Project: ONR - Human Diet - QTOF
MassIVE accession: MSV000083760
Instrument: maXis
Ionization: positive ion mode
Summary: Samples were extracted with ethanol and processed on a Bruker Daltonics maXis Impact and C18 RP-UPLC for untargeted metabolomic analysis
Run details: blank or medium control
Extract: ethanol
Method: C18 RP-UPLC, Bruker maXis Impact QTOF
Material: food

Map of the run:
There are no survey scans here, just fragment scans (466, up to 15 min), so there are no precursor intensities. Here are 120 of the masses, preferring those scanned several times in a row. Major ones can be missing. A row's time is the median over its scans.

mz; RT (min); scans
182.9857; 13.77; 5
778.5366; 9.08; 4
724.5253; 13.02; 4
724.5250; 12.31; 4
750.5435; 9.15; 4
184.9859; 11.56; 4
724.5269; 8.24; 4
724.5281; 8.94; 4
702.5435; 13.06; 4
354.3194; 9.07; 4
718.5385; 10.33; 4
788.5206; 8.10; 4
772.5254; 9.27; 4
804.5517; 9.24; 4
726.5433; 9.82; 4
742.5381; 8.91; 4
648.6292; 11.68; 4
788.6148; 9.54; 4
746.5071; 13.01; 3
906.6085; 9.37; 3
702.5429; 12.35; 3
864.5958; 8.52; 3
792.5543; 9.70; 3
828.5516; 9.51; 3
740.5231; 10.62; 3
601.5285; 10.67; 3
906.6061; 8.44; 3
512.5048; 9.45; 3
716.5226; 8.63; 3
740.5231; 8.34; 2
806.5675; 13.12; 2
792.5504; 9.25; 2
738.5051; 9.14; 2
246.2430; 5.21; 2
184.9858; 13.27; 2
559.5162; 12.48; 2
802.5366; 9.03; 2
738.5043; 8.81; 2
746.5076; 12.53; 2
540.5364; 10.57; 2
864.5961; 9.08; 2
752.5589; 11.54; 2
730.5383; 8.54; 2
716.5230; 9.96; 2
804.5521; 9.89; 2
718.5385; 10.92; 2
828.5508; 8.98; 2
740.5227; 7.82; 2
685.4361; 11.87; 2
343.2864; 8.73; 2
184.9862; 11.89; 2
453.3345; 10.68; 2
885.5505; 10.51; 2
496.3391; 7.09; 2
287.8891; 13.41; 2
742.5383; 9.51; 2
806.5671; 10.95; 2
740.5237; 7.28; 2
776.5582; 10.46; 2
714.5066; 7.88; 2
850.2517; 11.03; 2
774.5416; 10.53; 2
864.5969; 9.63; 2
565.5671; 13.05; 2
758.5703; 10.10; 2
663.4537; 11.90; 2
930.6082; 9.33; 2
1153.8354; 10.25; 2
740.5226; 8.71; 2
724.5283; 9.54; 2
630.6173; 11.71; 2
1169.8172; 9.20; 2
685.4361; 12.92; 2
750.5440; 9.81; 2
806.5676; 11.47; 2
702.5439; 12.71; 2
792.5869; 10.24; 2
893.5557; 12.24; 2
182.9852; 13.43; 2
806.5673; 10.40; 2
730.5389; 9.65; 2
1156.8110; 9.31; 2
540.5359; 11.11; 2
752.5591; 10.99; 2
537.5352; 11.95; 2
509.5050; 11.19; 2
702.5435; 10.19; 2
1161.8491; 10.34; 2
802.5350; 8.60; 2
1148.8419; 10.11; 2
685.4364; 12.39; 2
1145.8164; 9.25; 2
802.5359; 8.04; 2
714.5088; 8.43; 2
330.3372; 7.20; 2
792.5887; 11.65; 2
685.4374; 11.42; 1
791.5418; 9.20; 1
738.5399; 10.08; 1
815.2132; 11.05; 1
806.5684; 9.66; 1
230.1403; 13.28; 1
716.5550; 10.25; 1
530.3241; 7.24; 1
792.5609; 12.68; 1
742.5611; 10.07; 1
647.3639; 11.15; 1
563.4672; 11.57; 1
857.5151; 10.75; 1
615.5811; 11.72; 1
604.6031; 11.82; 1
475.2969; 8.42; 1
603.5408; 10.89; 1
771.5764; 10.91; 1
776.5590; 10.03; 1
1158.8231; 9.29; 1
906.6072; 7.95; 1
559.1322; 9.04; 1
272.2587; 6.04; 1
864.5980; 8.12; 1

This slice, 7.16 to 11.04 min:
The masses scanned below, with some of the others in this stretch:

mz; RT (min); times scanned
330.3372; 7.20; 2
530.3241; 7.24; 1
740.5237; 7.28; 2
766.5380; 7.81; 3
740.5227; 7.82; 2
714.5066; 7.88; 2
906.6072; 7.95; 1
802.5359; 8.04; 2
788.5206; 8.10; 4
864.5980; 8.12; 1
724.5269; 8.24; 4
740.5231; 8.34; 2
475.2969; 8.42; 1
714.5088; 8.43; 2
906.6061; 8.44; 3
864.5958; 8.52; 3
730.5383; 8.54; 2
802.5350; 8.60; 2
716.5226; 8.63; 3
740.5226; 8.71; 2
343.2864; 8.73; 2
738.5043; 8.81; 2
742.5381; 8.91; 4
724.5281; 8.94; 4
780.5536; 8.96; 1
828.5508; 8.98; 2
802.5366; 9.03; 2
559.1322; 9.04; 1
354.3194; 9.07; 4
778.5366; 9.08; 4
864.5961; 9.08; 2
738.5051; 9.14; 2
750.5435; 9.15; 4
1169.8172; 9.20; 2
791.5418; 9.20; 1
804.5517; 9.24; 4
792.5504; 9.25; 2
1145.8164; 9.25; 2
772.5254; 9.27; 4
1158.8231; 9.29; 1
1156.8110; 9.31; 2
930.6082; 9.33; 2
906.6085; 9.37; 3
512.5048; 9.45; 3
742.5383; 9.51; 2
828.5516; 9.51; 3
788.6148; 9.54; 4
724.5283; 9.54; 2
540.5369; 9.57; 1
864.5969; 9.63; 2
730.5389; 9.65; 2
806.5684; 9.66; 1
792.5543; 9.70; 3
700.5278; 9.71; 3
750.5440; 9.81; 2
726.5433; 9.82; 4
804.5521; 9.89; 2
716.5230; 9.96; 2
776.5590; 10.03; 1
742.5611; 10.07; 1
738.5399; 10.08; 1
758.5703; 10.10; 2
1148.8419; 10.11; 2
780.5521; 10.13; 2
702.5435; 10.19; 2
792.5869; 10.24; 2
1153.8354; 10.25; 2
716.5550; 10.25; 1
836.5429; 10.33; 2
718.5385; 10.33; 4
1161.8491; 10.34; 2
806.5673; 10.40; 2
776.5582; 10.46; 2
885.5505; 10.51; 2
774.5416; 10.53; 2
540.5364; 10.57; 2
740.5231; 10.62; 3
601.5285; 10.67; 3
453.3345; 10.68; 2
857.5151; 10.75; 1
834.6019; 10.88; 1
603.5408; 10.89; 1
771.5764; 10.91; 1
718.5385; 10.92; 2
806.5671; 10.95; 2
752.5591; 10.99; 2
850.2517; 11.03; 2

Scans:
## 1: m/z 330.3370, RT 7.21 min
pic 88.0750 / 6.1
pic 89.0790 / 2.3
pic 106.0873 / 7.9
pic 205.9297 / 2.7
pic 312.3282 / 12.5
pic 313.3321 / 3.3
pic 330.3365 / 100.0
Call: Composition C20H44NO2+; not identified further. A better scan would help confirm this.

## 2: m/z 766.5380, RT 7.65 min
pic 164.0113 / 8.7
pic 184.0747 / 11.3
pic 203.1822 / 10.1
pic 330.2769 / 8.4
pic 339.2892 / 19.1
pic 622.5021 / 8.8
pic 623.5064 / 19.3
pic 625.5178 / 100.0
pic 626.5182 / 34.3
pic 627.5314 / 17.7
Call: Assigned product ions: 623.5064 C41H67O4+, 339.2892 C21H39O3+. Composition C43H77NO8P+; not identified further.

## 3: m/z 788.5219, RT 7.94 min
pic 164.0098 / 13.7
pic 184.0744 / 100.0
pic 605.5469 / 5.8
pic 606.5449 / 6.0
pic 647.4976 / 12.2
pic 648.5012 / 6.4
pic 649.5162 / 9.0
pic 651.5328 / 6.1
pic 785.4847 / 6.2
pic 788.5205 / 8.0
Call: Best ion formula, uncertain: C43H76NNaO8P+.

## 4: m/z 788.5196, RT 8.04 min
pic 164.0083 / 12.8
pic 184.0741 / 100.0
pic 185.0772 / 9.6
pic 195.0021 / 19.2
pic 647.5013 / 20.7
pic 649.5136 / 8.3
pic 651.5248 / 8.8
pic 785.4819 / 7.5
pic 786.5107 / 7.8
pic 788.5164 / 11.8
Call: Peaks explained: 195.0021 C3H9NaO6P+, 164.0083 C2H8NNaO4P+. Best ion formula, uncertain: C43H76NNaO8P+.

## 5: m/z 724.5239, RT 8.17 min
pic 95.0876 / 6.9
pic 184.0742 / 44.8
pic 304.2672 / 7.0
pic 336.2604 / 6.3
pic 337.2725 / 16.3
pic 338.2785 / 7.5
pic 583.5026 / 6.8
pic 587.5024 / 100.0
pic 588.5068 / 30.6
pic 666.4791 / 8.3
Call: Best ion formula, uncertain: C41H75NO7P+.

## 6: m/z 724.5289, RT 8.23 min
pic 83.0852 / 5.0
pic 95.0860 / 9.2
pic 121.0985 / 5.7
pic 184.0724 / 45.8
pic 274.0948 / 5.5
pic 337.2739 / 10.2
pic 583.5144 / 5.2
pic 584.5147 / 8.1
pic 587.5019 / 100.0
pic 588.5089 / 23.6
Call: Assigned product ions: 588.5089 C34H71NO4P+, 587.5019 C38H67O4+, 337.2739 C21H37O3+, 95.0860 C7H11+. Best ion formula, uncertain: C41H75NO7P+.

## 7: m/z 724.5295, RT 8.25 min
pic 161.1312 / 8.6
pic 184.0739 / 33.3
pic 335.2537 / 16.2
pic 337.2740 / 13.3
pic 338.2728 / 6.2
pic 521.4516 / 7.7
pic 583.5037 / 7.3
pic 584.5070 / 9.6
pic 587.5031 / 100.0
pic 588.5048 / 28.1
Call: Best ion formula, uncertain: C41H75NO7P+.

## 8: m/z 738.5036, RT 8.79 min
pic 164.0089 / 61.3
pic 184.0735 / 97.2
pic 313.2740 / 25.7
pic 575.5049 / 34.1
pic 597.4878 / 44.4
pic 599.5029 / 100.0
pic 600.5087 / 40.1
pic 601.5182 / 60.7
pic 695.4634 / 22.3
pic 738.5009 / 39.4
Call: Composition C39H74NNaO8P+; not identified further.

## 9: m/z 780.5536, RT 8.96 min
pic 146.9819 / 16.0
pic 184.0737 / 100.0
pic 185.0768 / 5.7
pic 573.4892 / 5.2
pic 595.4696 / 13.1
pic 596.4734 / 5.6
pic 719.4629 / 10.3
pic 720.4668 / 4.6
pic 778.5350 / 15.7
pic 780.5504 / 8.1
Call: C44H79NO8P+; most likely C44H78NO8P as [M+H]+. No structure assigned.

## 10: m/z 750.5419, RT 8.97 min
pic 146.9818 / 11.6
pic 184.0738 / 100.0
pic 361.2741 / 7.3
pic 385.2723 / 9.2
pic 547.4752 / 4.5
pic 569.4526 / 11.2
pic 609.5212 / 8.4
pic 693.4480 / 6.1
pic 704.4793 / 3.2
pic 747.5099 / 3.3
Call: Composition C43H77NO7P+; not identified further. Likely class: Glycerophospholipids.

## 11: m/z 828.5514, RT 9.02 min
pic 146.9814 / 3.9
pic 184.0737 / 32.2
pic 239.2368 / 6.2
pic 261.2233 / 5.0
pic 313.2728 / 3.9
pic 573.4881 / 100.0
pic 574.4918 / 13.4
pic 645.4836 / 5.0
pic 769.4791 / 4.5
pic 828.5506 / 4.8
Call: Likely the lipid PC 38:6 (C46H80NO8P, [M+Na]+). This ion alone may not settle the call.

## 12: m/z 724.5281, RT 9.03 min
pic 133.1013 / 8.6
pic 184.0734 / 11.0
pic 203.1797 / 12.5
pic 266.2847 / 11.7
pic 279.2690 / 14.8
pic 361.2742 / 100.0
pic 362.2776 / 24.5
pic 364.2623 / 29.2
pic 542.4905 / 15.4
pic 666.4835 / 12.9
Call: Composition C41H75NO7P+; not identified further. Likely class: Glycerophospholipids.

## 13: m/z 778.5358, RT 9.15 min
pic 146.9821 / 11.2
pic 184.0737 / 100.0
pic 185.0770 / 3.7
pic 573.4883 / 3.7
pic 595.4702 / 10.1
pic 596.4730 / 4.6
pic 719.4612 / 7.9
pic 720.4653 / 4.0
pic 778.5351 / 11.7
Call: Lipid PC 36:6 (C44H76NO8P, [M+H]+); chains and positions are not fixed.

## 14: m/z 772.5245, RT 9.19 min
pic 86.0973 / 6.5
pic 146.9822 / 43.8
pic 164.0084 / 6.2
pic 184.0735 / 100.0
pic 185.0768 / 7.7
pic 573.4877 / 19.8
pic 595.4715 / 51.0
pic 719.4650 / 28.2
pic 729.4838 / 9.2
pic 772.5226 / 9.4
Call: Composition C43H76NNaO7P+; not identified further. This ion alone may not settle the call.

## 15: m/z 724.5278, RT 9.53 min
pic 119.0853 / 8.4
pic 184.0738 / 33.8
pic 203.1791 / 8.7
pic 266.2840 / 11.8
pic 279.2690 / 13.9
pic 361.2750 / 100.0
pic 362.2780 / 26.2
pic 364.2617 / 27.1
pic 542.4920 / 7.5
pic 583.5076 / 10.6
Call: Assigned product ions: 361.2750 C23H37O3+, 279.2690 C19H35O+, 266.2840 C18H36N+. Composition C41H75NO7P+; not identified further.

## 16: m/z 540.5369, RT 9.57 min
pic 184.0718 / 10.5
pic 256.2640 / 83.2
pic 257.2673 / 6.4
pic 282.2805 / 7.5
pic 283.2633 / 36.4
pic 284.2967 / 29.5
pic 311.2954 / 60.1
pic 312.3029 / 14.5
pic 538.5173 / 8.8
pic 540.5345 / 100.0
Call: Composition C34H70NO3+; not identified further.

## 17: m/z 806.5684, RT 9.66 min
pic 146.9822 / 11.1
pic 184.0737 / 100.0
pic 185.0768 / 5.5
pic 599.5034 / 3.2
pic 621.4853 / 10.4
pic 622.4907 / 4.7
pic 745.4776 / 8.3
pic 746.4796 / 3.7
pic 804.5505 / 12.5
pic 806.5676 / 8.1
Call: C46H81NO8P+; most likely C46H80NO8P as [M+H]+. No structure assigned.

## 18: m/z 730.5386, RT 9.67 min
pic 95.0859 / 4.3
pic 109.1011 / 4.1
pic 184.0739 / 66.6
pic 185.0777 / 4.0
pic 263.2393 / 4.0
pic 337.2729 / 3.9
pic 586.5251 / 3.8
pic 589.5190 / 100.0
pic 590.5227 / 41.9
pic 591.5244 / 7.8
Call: Composition C40H77NO8P+; not identified further. Likely class: Glycerophospholipids.

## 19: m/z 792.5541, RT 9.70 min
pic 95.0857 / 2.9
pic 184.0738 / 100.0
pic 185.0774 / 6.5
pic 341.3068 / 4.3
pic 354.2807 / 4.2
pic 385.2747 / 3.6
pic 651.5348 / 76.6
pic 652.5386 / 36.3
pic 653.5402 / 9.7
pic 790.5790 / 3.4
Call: Peaks explained: 354.2807 C24H36NO+, 341.3068 C21H41O3+. Composition C45H79NO8P+; not identified further. Likely class: Glycerophospholipids.

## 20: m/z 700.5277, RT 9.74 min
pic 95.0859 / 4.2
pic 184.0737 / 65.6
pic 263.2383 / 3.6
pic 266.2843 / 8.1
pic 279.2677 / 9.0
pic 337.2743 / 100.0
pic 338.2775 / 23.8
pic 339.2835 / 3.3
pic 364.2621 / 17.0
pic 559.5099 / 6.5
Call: Composition C39H75NO7P+; not identified further. Likely class: Glycerophospholipids.

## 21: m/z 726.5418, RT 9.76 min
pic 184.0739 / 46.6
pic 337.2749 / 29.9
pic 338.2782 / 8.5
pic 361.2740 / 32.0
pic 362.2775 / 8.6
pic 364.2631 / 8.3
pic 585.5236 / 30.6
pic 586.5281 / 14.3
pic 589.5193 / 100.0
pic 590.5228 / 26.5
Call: Composition C41H77NO7P+; not identified further.

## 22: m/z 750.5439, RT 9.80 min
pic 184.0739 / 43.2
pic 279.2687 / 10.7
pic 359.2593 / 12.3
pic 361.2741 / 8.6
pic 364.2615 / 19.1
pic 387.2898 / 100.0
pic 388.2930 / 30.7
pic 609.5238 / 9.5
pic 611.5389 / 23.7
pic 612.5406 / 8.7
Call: Composition C43H77NO7P+; not identified further. Likely class: Glycerophospholipids.

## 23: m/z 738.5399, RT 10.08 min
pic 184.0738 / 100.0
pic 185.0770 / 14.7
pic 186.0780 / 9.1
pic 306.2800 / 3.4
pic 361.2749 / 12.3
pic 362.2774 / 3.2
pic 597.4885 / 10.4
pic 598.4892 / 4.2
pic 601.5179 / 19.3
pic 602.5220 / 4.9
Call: Assigned product ions: 601.5179 C39H69O4+, 361.2749 C23H37O3+. Level 3: PC O-34:5 | C42H76NO7P | [M+H]+.

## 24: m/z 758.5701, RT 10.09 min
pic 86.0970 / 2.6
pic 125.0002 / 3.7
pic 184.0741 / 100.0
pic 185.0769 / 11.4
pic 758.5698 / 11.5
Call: [M+H]+ of PC 34:2, C42H80NO8P (rule-based lipid annotation).

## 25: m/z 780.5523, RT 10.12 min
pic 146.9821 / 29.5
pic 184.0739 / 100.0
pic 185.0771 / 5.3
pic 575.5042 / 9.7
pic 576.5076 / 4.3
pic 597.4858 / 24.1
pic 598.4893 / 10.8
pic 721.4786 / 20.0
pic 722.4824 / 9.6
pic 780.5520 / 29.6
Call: Assigned ions: 721.4786 C39H71NaO8P+, 146.9821 C2H5NaO4P+. Best ion formula, uncertain: C42H80NNaO8P+.

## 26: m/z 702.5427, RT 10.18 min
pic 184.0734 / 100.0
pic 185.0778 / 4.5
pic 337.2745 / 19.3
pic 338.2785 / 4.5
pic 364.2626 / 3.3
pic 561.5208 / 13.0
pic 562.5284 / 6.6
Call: Composition C39H77NO7P+; not identified further.

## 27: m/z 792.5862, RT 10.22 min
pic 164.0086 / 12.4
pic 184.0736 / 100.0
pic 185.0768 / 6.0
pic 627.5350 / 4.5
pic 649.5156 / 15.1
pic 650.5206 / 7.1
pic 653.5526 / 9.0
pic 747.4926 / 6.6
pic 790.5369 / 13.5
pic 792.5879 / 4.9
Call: Level 3: PC O-38:6 | C46H82NO7P | [M+H]+.

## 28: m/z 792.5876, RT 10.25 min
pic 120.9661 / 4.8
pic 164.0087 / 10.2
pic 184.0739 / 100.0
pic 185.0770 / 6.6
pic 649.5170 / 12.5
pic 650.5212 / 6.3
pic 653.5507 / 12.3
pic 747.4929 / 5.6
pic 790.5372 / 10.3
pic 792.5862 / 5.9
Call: C46H83NO7P+; most likely C46H82NO7P as [M+H]+. No structure assigned. Likely class: Glycerophospholipids.

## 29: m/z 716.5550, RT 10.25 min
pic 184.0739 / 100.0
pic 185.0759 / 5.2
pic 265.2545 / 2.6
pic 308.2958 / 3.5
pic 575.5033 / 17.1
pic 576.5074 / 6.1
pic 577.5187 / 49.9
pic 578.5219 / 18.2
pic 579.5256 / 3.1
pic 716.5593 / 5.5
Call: Lipid: PC O-32:2 (C40H78NO7P, [M+H]+).

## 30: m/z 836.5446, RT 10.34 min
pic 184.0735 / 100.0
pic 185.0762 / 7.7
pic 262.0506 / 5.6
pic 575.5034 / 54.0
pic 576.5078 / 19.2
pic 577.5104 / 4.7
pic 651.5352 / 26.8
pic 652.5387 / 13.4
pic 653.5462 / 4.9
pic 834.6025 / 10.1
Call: Likely the lipid PS 40:6 (C46H78NO10P, [M+H]+).

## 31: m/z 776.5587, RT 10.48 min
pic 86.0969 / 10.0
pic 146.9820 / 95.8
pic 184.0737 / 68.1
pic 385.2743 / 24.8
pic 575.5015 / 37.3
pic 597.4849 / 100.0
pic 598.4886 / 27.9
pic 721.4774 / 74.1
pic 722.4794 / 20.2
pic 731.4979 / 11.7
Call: Best ion formula, uncertain: C45H79NO7P+.

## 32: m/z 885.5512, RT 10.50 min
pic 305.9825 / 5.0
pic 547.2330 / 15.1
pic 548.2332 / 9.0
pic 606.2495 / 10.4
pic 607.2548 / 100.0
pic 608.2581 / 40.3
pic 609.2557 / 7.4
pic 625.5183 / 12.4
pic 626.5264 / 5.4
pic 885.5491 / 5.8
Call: Fragment formulas: 607.2548 C35H35N4O6+, 547.2330 C33H31N4O4+. C55H73N4O6+; most likely C55H72N4O6 as [M+H]+. No structure assigned. Likely class: Tetrapyrroles and derivatives.

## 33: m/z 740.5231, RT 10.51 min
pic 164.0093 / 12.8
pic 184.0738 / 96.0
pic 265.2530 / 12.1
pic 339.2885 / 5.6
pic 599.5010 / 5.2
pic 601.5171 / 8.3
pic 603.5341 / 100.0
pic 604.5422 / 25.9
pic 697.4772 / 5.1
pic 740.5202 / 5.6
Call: Best ion formula, uncertain: C41H75NO8P+. Likely class: Glycerophospholipids. A better scan would help confirm this.

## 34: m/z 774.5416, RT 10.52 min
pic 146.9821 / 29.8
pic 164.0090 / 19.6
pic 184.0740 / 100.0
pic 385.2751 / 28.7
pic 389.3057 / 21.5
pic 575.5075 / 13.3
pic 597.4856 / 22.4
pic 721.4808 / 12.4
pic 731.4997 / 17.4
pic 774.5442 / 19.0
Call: Best ion formula, uncertain: C43H78NNaO7P+. This ion alone may not settle the call.

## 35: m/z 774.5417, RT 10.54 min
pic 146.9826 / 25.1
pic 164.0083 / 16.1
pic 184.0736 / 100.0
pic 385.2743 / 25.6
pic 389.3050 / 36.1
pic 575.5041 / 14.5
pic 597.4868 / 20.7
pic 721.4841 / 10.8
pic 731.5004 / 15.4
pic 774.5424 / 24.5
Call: Best ion formula, uncertain: C43H78NNaO7P+. This ion alone may not settle the call.

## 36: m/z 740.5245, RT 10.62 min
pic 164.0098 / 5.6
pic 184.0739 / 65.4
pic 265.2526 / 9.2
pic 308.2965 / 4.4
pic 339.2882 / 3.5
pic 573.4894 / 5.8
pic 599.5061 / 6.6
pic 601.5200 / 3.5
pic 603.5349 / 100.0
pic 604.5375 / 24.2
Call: Best ion formula, uncertain: C41H75NO8P+. A better scan would help confirm this.

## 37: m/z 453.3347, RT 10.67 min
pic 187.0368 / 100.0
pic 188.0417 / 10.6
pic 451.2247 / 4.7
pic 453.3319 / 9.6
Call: Best ion formula, uncertain: C28H46NaO3+. This ion alone may not settle the call.

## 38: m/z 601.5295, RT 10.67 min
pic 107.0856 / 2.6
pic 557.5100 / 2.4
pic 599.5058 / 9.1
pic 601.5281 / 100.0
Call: Likely inorganic or metal-containing ion. A better scan would help confirm this.

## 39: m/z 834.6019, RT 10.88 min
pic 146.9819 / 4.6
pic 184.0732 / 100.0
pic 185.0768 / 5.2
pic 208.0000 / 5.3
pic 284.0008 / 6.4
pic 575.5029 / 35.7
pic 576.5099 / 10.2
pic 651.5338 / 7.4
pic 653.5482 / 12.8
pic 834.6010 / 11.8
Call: Fragment formulas: 576.5099 C33H71NO4P+, 575.5029 C37H67O4+, 208.0000 C5H7NO6P+. Lipid PC 40:6 (C48H84NO8P, [M+H]+); chains and positions are not fixed.

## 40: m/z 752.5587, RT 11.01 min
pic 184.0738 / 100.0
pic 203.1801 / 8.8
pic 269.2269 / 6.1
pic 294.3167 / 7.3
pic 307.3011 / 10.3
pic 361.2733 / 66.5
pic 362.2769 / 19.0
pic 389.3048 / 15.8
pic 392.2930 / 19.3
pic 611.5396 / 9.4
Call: Fragment formulas: 611.5396 C41H71O3+, 389.3048 C25H41O3+, 361.2733 C23H37O3+, 307.3011 C21H39O+. Composition C43H79NO7P+; not identified further.

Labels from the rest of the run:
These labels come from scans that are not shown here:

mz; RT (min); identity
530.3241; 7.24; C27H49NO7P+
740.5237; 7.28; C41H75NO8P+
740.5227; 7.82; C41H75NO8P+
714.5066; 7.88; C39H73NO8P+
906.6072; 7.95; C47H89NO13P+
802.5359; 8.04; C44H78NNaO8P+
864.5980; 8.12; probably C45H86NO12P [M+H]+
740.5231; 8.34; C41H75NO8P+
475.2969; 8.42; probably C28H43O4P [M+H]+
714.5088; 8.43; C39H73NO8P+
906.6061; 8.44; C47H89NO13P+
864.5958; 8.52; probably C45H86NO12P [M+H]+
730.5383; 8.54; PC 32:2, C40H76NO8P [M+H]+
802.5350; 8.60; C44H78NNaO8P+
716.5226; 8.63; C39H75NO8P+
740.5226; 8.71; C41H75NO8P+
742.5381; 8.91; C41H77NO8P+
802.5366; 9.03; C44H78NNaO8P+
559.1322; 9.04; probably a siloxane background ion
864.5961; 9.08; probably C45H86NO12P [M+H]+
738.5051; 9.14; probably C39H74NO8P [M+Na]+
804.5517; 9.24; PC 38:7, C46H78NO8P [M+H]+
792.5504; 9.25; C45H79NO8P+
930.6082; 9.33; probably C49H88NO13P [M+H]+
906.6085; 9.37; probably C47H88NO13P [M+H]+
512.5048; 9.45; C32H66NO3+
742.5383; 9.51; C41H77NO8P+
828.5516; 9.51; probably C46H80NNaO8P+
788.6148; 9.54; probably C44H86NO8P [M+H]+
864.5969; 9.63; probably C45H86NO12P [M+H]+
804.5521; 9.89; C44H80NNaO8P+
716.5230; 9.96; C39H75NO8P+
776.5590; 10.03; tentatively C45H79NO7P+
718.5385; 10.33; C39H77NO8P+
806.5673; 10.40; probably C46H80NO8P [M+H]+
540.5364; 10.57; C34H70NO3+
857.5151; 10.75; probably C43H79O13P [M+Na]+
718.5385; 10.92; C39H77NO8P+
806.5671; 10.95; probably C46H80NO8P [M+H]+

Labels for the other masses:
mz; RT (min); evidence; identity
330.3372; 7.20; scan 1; probably C20H44NO2+
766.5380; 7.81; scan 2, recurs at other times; probably C43H77NO8P+ (perhaps background, or a peak's tail)
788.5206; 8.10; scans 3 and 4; tentatively C43H76NNaO8P+
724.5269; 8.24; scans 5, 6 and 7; tentatively C41H75NO7P+
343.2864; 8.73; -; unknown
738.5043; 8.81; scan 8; C39H74NNaO8P+
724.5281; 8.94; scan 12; C41H75NO7P+
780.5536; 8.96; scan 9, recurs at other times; probably C44H78NO8P [M+H]+ (perhaps background, or a peak's tail)
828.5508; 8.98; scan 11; likely PC 38:6, C46H80NO8P [M+Na]+
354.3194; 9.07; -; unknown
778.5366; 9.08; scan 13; PC 36:6, C44H76NO8P [M+H]+
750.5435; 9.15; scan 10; C43H77NO7P+
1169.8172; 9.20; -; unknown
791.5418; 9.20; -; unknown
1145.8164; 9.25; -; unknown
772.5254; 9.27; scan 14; probably C43H76NNaO7P+
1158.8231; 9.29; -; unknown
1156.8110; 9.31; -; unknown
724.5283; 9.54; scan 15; C41H75NO7P+
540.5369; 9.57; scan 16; C34H70NO3+
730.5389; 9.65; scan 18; C40H77NO8P+
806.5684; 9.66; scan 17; probably C46H80NO8P [M+H]+
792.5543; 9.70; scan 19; C45H79NO8P+
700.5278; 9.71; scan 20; C39H75NO7P+
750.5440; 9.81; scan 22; C43H77NO7P+
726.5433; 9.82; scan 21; C41H77NO7P+
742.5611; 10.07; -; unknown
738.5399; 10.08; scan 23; PC O-34:5, C42H76NO7P [M+H]+
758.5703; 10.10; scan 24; PC 34:2, C42H80NO8P [M+H]+
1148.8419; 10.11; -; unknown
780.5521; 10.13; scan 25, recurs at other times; tentatively C42H80NNaO8P+ (perhaps background, or a peak's tail)
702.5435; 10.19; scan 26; C39H77NO7P+
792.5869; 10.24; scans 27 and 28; PC O-38:6, C46H82NO7P [M+H]+
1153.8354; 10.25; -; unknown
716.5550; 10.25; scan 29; PC O-32:2, C40H78NO7P [M+H]+
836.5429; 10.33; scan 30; likely PS 40:6, C46H78NO10P [M+H]+
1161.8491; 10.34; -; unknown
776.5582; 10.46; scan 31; tentatively C45H79NO7P+
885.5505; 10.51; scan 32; probably C55H72N4O6 [M+H]+
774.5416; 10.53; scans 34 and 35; tentatively C43H78NNaO7P+
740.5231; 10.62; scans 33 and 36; tentatively C41H75NO8P+
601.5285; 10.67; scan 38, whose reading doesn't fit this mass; unknown
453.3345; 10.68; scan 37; tentatively C28H46NaO3+
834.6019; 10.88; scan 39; PC 40:6, C48H84NO8P [M+H]+
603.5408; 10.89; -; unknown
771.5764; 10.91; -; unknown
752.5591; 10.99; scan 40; C43H79NO7P+
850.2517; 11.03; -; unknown